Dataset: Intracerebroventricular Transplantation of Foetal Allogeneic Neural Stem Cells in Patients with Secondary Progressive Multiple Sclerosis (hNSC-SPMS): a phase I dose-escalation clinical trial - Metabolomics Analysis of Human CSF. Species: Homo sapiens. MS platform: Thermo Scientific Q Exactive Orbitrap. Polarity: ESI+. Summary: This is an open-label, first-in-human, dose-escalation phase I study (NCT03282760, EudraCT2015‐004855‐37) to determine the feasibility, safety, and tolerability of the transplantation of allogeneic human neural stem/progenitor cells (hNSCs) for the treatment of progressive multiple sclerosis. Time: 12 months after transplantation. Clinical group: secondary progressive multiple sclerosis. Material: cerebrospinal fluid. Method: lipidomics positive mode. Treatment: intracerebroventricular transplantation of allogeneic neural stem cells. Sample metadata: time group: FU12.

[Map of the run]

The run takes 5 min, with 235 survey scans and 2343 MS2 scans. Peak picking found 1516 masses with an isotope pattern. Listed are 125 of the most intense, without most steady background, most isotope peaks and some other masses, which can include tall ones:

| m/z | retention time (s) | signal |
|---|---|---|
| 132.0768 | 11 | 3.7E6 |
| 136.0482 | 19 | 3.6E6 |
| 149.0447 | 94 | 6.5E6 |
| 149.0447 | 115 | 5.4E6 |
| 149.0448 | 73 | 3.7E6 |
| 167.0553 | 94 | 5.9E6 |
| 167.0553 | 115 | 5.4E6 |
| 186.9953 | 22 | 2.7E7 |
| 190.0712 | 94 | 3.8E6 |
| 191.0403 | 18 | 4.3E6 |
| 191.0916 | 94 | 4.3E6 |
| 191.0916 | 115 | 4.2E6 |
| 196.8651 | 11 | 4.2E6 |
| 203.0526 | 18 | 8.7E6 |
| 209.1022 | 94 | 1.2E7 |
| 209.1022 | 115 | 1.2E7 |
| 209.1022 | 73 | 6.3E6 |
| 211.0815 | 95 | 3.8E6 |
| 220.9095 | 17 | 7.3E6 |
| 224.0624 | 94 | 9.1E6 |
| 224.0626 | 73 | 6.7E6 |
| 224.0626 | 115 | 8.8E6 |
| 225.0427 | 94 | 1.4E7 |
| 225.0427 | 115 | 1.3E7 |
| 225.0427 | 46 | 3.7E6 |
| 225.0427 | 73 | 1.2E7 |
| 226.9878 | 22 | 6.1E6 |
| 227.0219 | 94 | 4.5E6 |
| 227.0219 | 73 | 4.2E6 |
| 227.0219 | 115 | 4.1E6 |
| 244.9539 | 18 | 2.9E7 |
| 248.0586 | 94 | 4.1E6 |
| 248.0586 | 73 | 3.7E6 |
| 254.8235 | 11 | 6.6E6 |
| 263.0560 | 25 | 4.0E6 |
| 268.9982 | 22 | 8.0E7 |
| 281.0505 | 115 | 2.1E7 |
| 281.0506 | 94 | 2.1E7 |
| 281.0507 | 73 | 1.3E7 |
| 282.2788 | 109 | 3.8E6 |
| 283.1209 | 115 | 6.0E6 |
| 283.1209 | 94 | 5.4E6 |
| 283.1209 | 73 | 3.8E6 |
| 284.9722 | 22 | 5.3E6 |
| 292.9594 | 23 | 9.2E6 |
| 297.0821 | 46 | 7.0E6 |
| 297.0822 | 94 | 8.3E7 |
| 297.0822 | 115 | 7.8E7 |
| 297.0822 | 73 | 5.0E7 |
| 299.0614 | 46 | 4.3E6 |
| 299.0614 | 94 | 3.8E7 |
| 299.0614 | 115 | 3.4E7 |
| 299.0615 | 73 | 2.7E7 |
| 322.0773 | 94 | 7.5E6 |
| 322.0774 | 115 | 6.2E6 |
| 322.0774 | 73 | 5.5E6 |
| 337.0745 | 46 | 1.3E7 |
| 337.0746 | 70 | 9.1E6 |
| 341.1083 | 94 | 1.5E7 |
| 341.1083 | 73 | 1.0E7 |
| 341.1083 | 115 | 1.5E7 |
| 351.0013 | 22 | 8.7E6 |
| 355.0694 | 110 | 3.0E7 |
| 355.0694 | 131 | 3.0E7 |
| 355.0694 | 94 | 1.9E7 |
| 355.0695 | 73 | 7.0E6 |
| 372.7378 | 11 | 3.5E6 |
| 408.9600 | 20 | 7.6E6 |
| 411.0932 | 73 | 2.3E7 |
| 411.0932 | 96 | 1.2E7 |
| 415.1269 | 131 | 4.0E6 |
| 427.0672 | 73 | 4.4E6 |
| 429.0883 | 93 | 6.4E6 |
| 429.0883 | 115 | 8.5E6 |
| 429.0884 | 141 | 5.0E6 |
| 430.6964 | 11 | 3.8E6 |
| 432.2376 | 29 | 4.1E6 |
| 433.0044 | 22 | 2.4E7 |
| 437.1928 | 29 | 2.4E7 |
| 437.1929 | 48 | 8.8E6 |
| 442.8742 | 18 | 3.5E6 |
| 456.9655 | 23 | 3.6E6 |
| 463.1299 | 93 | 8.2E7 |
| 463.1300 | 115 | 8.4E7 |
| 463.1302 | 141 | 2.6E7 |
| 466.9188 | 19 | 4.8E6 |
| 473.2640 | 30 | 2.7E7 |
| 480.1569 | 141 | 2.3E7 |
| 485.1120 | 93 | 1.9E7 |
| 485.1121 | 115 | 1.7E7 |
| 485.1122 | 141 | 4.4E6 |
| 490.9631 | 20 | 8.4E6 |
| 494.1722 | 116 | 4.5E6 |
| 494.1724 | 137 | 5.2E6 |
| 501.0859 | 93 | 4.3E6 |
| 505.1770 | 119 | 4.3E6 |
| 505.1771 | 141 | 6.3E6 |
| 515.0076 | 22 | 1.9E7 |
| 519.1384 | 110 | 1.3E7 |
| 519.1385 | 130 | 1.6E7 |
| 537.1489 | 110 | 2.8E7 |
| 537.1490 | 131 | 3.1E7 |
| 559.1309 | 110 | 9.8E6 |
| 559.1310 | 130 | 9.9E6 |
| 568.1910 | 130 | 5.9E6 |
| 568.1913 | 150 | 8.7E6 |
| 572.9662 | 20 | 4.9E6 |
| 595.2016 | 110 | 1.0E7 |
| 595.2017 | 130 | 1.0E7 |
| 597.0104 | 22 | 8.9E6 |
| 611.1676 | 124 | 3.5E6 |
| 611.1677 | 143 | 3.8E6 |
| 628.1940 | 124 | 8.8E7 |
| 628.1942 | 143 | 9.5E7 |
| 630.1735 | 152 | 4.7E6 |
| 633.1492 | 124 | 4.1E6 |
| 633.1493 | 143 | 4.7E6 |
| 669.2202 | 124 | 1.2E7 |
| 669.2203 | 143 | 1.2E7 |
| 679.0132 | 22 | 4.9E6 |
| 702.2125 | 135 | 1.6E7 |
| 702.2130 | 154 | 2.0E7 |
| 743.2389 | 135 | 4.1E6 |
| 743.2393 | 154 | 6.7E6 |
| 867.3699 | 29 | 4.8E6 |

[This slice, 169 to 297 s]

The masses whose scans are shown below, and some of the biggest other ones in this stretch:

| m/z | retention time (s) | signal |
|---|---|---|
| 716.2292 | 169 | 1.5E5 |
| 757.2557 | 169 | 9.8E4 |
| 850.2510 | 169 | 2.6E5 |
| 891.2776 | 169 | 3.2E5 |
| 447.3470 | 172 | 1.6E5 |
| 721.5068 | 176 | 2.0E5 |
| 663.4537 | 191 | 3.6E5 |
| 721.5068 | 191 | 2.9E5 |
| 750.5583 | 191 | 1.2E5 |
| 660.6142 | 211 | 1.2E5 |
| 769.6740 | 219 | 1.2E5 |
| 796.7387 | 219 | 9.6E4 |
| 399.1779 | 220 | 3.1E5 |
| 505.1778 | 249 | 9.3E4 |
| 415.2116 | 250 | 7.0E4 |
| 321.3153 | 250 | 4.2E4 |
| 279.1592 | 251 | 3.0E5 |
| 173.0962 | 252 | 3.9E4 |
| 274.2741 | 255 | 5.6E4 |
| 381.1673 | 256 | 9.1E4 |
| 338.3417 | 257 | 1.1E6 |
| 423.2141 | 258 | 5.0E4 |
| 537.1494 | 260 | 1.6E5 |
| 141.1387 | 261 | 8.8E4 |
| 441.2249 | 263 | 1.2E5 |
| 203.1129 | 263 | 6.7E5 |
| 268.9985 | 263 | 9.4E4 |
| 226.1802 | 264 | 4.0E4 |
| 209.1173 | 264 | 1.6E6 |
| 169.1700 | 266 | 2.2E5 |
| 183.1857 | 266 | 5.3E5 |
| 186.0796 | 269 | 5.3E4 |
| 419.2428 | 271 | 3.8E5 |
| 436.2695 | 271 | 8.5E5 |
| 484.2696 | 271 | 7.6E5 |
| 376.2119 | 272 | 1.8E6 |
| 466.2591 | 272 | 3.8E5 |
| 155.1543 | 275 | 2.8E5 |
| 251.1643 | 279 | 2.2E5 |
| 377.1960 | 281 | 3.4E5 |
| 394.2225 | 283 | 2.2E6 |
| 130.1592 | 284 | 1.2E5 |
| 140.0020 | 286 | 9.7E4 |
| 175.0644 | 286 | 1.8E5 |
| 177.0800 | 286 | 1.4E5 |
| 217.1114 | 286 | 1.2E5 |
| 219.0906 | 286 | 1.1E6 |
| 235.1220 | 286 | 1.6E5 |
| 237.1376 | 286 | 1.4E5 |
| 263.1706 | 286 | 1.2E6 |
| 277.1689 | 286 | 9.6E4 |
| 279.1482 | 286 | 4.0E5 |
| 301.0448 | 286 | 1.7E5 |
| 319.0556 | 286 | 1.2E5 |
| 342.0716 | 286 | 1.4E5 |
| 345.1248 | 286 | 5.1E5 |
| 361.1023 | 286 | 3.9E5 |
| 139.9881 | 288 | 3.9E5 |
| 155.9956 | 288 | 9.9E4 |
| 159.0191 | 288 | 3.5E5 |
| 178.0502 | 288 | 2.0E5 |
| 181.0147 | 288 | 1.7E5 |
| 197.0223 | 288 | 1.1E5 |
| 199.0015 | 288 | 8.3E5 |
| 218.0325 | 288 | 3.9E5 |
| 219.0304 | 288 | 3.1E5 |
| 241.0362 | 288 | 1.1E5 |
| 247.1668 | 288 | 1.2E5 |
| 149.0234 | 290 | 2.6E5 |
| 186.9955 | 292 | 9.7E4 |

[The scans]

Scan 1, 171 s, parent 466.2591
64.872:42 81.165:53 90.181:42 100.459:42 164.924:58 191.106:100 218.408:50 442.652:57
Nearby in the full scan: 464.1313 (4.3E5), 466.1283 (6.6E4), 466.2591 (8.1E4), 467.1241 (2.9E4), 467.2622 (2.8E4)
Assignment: Ion formula C28H36NO5+; adduct and structure open. This scan alone may not settle the call. Much of the strong signal is not assigned to this ion.

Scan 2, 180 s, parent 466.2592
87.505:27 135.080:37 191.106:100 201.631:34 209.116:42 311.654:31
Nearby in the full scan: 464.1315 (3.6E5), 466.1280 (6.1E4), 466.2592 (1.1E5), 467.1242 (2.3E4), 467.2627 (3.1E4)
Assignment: Peaks explained: 191.106 C12H15O2+, 135.080 C9H11O+. Likely formula C28H32O5 ([M+NH4]+, ion C28H36NO5+). Class: Benzene and substituted derivatives.
Structure candidates for C28H32O5 [M+NH4]+, most likely first:
  CC(C)(c1ccc(OCC(O)COCc2ccccc2)cc1)c1ccc(OCC2CO2)cc1 (in silico) 0.19
  something else 0.81

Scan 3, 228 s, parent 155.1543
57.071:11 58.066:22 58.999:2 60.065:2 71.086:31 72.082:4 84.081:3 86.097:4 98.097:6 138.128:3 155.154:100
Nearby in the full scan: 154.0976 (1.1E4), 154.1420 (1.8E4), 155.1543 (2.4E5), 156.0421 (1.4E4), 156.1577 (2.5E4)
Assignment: Assigned ions: 98.097 C6H12N+, 86.097 C5H12N+, 72.082 C4H10N+, 71.086 C5H11+, 58.066 C3H8N+, 57.071 C4H9+. Likely formula C9H18N2 ([M+H]+, ion C9H19N2+).

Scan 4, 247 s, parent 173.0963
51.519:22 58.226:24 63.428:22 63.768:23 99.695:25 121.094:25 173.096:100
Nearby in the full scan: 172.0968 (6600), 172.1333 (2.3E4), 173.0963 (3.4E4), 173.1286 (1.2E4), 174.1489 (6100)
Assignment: Tentative composition C12H13O+. May be an in-source fragment.

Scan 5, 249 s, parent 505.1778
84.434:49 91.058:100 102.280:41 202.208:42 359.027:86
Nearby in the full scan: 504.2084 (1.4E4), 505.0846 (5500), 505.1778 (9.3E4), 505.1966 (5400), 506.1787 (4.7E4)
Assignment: Likely siloxane background ion. This scan alone may not settle the call.

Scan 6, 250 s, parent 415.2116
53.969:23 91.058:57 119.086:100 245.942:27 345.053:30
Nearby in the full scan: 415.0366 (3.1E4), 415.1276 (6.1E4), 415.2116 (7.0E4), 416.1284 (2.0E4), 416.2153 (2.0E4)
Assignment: Tentative composition C24H31O6+. Much of the strong signal is not assigned to this ion. The spectrum may be mixed.

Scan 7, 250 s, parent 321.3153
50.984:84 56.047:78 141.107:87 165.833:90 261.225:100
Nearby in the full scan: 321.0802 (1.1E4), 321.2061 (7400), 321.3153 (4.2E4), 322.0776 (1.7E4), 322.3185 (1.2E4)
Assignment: Ion formula C22H41O+; adduct and structure open. This ion alone may not settle the call. Much of the strong signal is not assigned to this ion.

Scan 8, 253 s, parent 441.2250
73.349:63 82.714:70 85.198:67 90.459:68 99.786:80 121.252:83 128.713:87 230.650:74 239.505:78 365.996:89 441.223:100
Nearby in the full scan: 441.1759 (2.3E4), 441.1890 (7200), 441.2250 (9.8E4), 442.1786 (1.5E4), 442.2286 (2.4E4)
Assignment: Tentative composition C24H34NaO6+. This scan alone may not settle the call. Much of the strong signal is not assigned to this ion.

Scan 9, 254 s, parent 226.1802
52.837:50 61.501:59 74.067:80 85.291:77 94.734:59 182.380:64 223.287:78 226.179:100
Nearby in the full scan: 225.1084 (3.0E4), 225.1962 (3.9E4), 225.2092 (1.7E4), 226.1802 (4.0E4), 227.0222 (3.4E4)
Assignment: Tentative composition C13H24NO2+. This scan alone may not settle the call. Much of the strong signal is not assigned to this ion. The spectrum may be mixed.

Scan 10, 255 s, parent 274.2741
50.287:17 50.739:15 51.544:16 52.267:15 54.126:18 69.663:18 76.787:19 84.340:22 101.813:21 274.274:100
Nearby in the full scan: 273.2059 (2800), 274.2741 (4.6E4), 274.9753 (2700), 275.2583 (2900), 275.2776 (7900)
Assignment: Tentative composition C16H36NO2+. This scan alone may not settle the call. Much of the strong signal is not assigned to this ion.

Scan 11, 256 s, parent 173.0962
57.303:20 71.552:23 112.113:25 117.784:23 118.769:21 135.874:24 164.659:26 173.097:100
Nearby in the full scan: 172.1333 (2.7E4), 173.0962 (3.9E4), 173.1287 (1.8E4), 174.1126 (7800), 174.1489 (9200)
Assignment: Tentative composition C12H13O+. May be an in-source fragment. Much of the strong signal is not assigned to this ion.

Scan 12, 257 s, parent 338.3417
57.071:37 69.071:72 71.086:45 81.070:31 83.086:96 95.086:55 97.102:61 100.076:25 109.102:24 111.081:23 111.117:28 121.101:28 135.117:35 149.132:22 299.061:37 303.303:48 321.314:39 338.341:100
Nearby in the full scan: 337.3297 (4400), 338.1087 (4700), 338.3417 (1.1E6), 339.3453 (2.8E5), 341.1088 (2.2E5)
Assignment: Probably FA 22:1 amide, C22H43NO, as [M+H]+. This scan alone may not settle the call.

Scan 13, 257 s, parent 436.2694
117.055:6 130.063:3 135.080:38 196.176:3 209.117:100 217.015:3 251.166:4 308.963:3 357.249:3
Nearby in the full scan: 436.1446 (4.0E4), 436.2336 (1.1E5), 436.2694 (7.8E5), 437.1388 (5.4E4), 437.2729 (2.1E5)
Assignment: [M+NH4]+ of C24H34O6, probably CC(C)OCC(O)COc1ccc(C(C)(C)c2ccc(OCC(O)CO)cc2)cc1.
Structure candidates for C24H34O6 [M+NH4]+, most likely first:
  CC(C)OCC(O)COc1ccc(C(C)(C)c2ccc(OCC(O)CO)cc2)cc1 0.78
  something else 0.22

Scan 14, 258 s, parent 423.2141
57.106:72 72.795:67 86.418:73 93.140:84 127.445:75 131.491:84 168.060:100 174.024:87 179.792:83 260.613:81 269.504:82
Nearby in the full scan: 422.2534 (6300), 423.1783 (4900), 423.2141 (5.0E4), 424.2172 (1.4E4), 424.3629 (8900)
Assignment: Ion formula C24H32NaO5+; adduct and structure open. This ion alone may not settle the call. Much of the strong signal is not assigned to this ion.

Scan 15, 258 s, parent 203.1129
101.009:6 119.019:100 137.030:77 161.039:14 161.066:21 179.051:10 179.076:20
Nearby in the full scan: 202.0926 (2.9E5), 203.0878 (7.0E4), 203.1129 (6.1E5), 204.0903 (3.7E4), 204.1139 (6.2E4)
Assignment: Reads as magnesium adduct ion (MgC8H19O4+).

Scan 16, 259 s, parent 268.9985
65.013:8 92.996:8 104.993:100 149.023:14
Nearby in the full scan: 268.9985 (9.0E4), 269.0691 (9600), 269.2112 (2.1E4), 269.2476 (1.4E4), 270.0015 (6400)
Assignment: Reads as salt cluster ion (C6H9O6Na4+). This scan alone may not settle the call.

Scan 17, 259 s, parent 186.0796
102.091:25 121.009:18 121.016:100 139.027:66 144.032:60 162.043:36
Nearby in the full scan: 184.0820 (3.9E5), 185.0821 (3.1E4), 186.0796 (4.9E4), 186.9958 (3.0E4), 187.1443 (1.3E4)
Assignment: Neutral losses: C3H6 to 144.032.

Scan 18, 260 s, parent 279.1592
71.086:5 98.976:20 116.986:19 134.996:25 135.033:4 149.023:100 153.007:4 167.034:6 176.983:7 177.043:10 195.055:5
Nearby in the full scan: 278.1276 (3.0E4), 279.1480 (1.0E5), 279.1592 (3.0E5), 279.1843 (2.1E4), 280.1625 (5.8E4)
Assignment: Tentatively MEHP, CCCCC(CC)COC(=O)c1ccccc1C(=O)O (C16H22O4, [M+H]+).
Structure candidates for C16H22O4 [M+H]+, most likely first:
  MEHP, CCCCC(CC)COC(=O)c1ccccc1C(=O)O 0.55
  Dibutyl phthalate, CCCCOC(=O)c1ccccc1C(=O)OCCCC 0.08
  Octyl hydrogen phthalate, CCCCCCCCOC(=O)c1ccccc1C(=O)O 0.06
  Diisobutyl phthalate, CC(C)COC(=O)c1ccccc1C(=O)OCC(C)C 0.04
  something else 0.27

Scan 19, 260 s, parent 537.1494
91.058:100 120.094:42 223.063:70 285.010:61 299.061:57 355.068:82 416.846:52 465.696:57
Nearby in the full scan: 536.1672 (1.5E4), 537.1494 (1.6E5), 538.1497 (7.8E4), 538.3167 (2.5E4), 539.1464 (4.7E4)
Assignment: Likely siloxane background ion.

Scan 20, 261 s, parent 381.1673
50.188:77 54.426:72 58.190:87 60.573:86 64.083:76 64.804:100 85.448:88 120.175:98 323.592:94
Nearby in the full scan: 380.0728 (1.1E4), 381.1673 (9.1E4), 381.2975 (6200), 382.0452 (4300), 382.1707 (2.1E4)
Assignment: Ion formula C21H26NaO5+; adduct and structure open. This ion alone may not settle the call. Much of the strong signal is not assigned to this ion.

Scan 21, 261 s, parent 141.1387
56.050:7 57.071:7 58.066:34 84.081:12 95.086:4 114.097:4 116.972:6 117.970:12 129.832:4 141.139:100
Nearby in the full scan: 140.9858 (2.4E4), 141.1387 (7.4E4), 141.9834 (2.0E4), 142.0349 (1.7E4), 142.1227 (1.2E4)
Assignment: Ion formula C8H17N2+; adduct and structure open. This scan alone may not settle the call.

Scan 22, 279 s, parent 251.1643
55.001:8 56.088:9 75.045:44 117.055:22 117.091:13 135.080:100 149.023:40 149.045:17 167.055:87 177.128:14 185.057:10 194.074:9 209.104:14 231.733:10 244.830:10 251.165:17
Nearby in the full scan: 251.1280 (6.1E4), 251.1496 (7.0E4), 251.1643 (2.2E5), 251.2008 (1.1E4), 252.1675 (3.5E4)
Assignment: Tentative composition C15H23O3+. May be an in-source fragment.

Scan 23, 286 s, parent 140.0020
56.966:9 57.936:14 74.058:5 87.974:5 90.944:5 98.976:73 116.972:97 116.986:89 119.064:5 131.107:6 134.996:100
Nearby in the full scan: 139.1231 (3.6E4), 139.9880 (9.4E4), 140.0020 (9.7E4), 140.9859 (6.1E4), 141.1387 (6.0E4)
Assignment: Likely inorganic or metal-containing ion. The spectrum may be mixed.

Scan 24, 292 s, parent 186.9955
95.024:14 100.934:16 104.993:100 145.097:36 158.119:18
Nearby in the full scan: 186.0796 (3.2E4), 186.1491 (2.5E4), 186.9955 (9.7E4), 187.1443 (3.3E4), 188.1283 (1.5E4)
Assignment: Not annotated.

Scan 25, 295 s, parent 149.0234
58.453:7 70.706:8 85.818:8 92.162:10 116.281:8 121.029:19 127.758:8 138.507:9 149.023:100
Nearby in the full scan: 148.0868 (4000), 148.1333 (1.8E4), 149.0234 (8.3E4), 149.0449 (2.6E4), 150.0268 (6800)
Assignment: Neutral losses: CO to 121.029. Ion formula C8H5O3+; adduct and structure open. This scan alone may not settle the call.

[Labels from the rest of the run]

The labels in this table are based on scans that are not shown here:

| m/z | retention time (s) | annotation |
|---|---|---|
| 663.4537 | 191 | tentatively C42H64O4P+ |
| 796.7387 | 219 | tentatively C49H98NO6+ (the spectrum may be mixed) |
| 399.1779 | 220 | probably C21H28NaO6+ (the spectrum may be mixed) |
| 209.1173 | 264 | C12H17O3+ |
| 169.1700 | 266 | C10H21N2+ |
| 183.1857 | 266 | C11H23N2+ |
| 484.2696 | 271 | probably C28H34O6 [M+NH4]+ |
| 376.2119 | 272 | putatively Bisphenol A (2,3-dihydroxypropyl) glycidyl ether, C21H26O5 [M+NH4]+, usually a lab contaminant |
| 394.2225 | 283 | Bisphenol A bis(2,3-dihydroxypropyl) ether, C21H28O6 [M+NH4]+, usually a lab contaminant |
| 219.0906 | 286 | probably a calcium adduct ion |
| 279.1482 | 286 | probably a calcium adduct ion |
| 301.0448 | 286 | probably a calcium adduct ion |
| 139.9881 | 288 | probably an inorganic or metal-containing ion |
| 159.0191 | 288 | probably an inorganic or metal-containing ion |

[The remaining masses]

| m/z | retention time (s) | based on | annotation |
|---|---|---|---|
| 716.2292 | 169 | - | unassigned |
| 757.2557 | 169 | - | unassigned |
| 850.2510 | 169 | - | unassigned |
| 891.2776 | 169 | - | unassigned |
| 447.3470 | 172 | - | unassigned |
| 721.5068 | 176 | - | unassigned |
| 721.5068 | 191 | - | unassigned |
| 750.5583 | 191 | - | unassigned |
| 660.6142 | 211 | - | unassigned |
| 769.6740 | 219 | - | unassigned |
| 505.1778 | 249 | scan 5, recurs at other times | probably a siloxane background ion (perhaps background, or a peak's tail) |
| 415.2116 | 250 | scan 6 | tentatively C24H31O6+ (the spectrum may be mixed) |
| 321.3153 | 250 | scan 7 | probably C22H41O+ (the spectrum may be mixed) |
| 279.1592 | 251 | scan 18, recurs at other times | tentatively MEHP, C16H22O4 [M+H]+, usually a lab contaminant (perhaps background, or a peak's tail) |
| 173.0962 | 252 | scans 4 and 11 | tentatively C12H13O+ |
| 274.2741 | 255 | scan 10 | tentatively C16H36NO2+ (the spectrum may be mixed) |
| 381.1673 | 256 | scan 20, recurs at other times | probably C21H26NaO5+ (the spectrum may be mixed) (perhaps background, or a peak's tail) |
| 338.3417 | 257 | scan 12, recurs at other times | likely FA 22:1 amide, C22H43NO [M+H]+, usually a lab contaminant (perhaps background, or a peak's tail) |
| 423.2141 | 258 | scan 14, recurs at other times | probably C24H32NaO5+ (the spectrum may be mixed) (perhaps background, or a peak's tail) |
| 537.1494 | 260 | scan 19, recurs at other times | probably a siloxane background ion (perhaps background, or a peak's tail) |
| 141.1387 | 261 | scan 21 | probably C8H17N2+ |
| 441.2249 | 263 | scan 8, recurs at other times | tentatively C24H34NaO6+ (the spectrum may be mixed) (perhaps background, or a peak's tail) |
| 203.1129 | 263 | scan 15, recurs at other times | probably a magnesium adduct ion (perhaps background, or a peak's tail) |
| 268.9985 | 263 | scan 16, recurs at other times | probably a salt cluster ion (perhaps background, or a peak's tail) |
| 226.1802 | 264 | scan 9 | tentatively C13H24NO2+ (the spectrum may be mixed) |
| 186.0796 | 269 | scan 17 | unassigned |
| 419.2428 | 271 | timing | probably [M+H]+ of the molecule that gives 436.2695 (C24H34O6), usually a lab contaminant |
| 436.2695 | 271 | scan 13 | likely CC(C)OCC(O)COc1ccc(C(C)(C)c2ccc(OCC(O)CO)cc2)cc1, C24H34O6 [M+NH4]+, usually a lab contaminant |
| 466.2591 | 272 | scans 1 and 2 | probably C28H32O5 [M+NH4]+ |
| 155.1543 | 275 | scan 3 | probably C9H18N2 [M+H]+ |
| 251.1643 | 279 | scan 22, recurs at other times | tentatively C15H23O3+ (perhaps background, or a peak's tail) |
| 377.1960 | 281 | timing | probably [M+H]+ of the molecule that gives 394.2225 (Bisphenol A bis(2,3-dihydroxypropyl) ether), usually a lab contaminant |
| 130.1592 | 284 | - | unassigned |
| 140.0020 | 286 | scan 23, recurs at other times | probably an inorganic or metal-containing ion (perhaps background, or a peak's tail) |
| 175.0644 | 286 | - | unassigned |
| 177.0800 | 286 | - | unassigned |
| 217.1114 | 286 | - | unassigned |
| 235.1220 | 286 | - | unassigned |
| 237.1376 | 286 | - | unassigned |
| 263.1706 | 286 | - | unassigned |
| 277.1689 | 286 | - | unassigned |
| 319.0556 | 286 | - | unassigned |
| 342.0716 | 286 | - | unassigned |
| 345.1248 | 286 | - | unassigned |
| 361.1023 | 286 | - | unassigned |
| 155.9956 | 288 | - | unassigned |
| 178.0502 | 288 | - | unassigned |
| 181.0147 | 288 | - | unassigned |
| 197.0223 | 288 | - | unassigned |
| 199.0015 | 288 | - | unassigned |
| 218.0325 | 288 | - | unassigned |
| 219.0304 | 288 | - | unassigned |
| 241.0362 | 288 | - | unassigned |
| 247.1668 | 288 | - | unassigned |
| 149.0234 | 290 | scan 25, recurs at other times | probably C8H5O3+ (perhaps background, or a peak's tail) |
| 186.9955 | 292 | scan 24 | unassigned |

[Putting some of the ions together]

- At 271 s, 2 masses probably come from one molecule, likely CC(C)OCC(O)COc1ccc(C(C)(C)c2ccc(OCC(O)CO)cc2)cc1 (C24H34O6), usually a lab contaminant: 436.2695 [M+NH4]+ and 419.2428 [M+H]+.
- At 283 s, 2 masses probably come from one molecule, Bisphenol A bis(2,3-dihydroxypropyl) ether (C21H28O6), usually a lab contaminant: 394.2225 [M+NH4]+ and 377.1960 [M+H]+.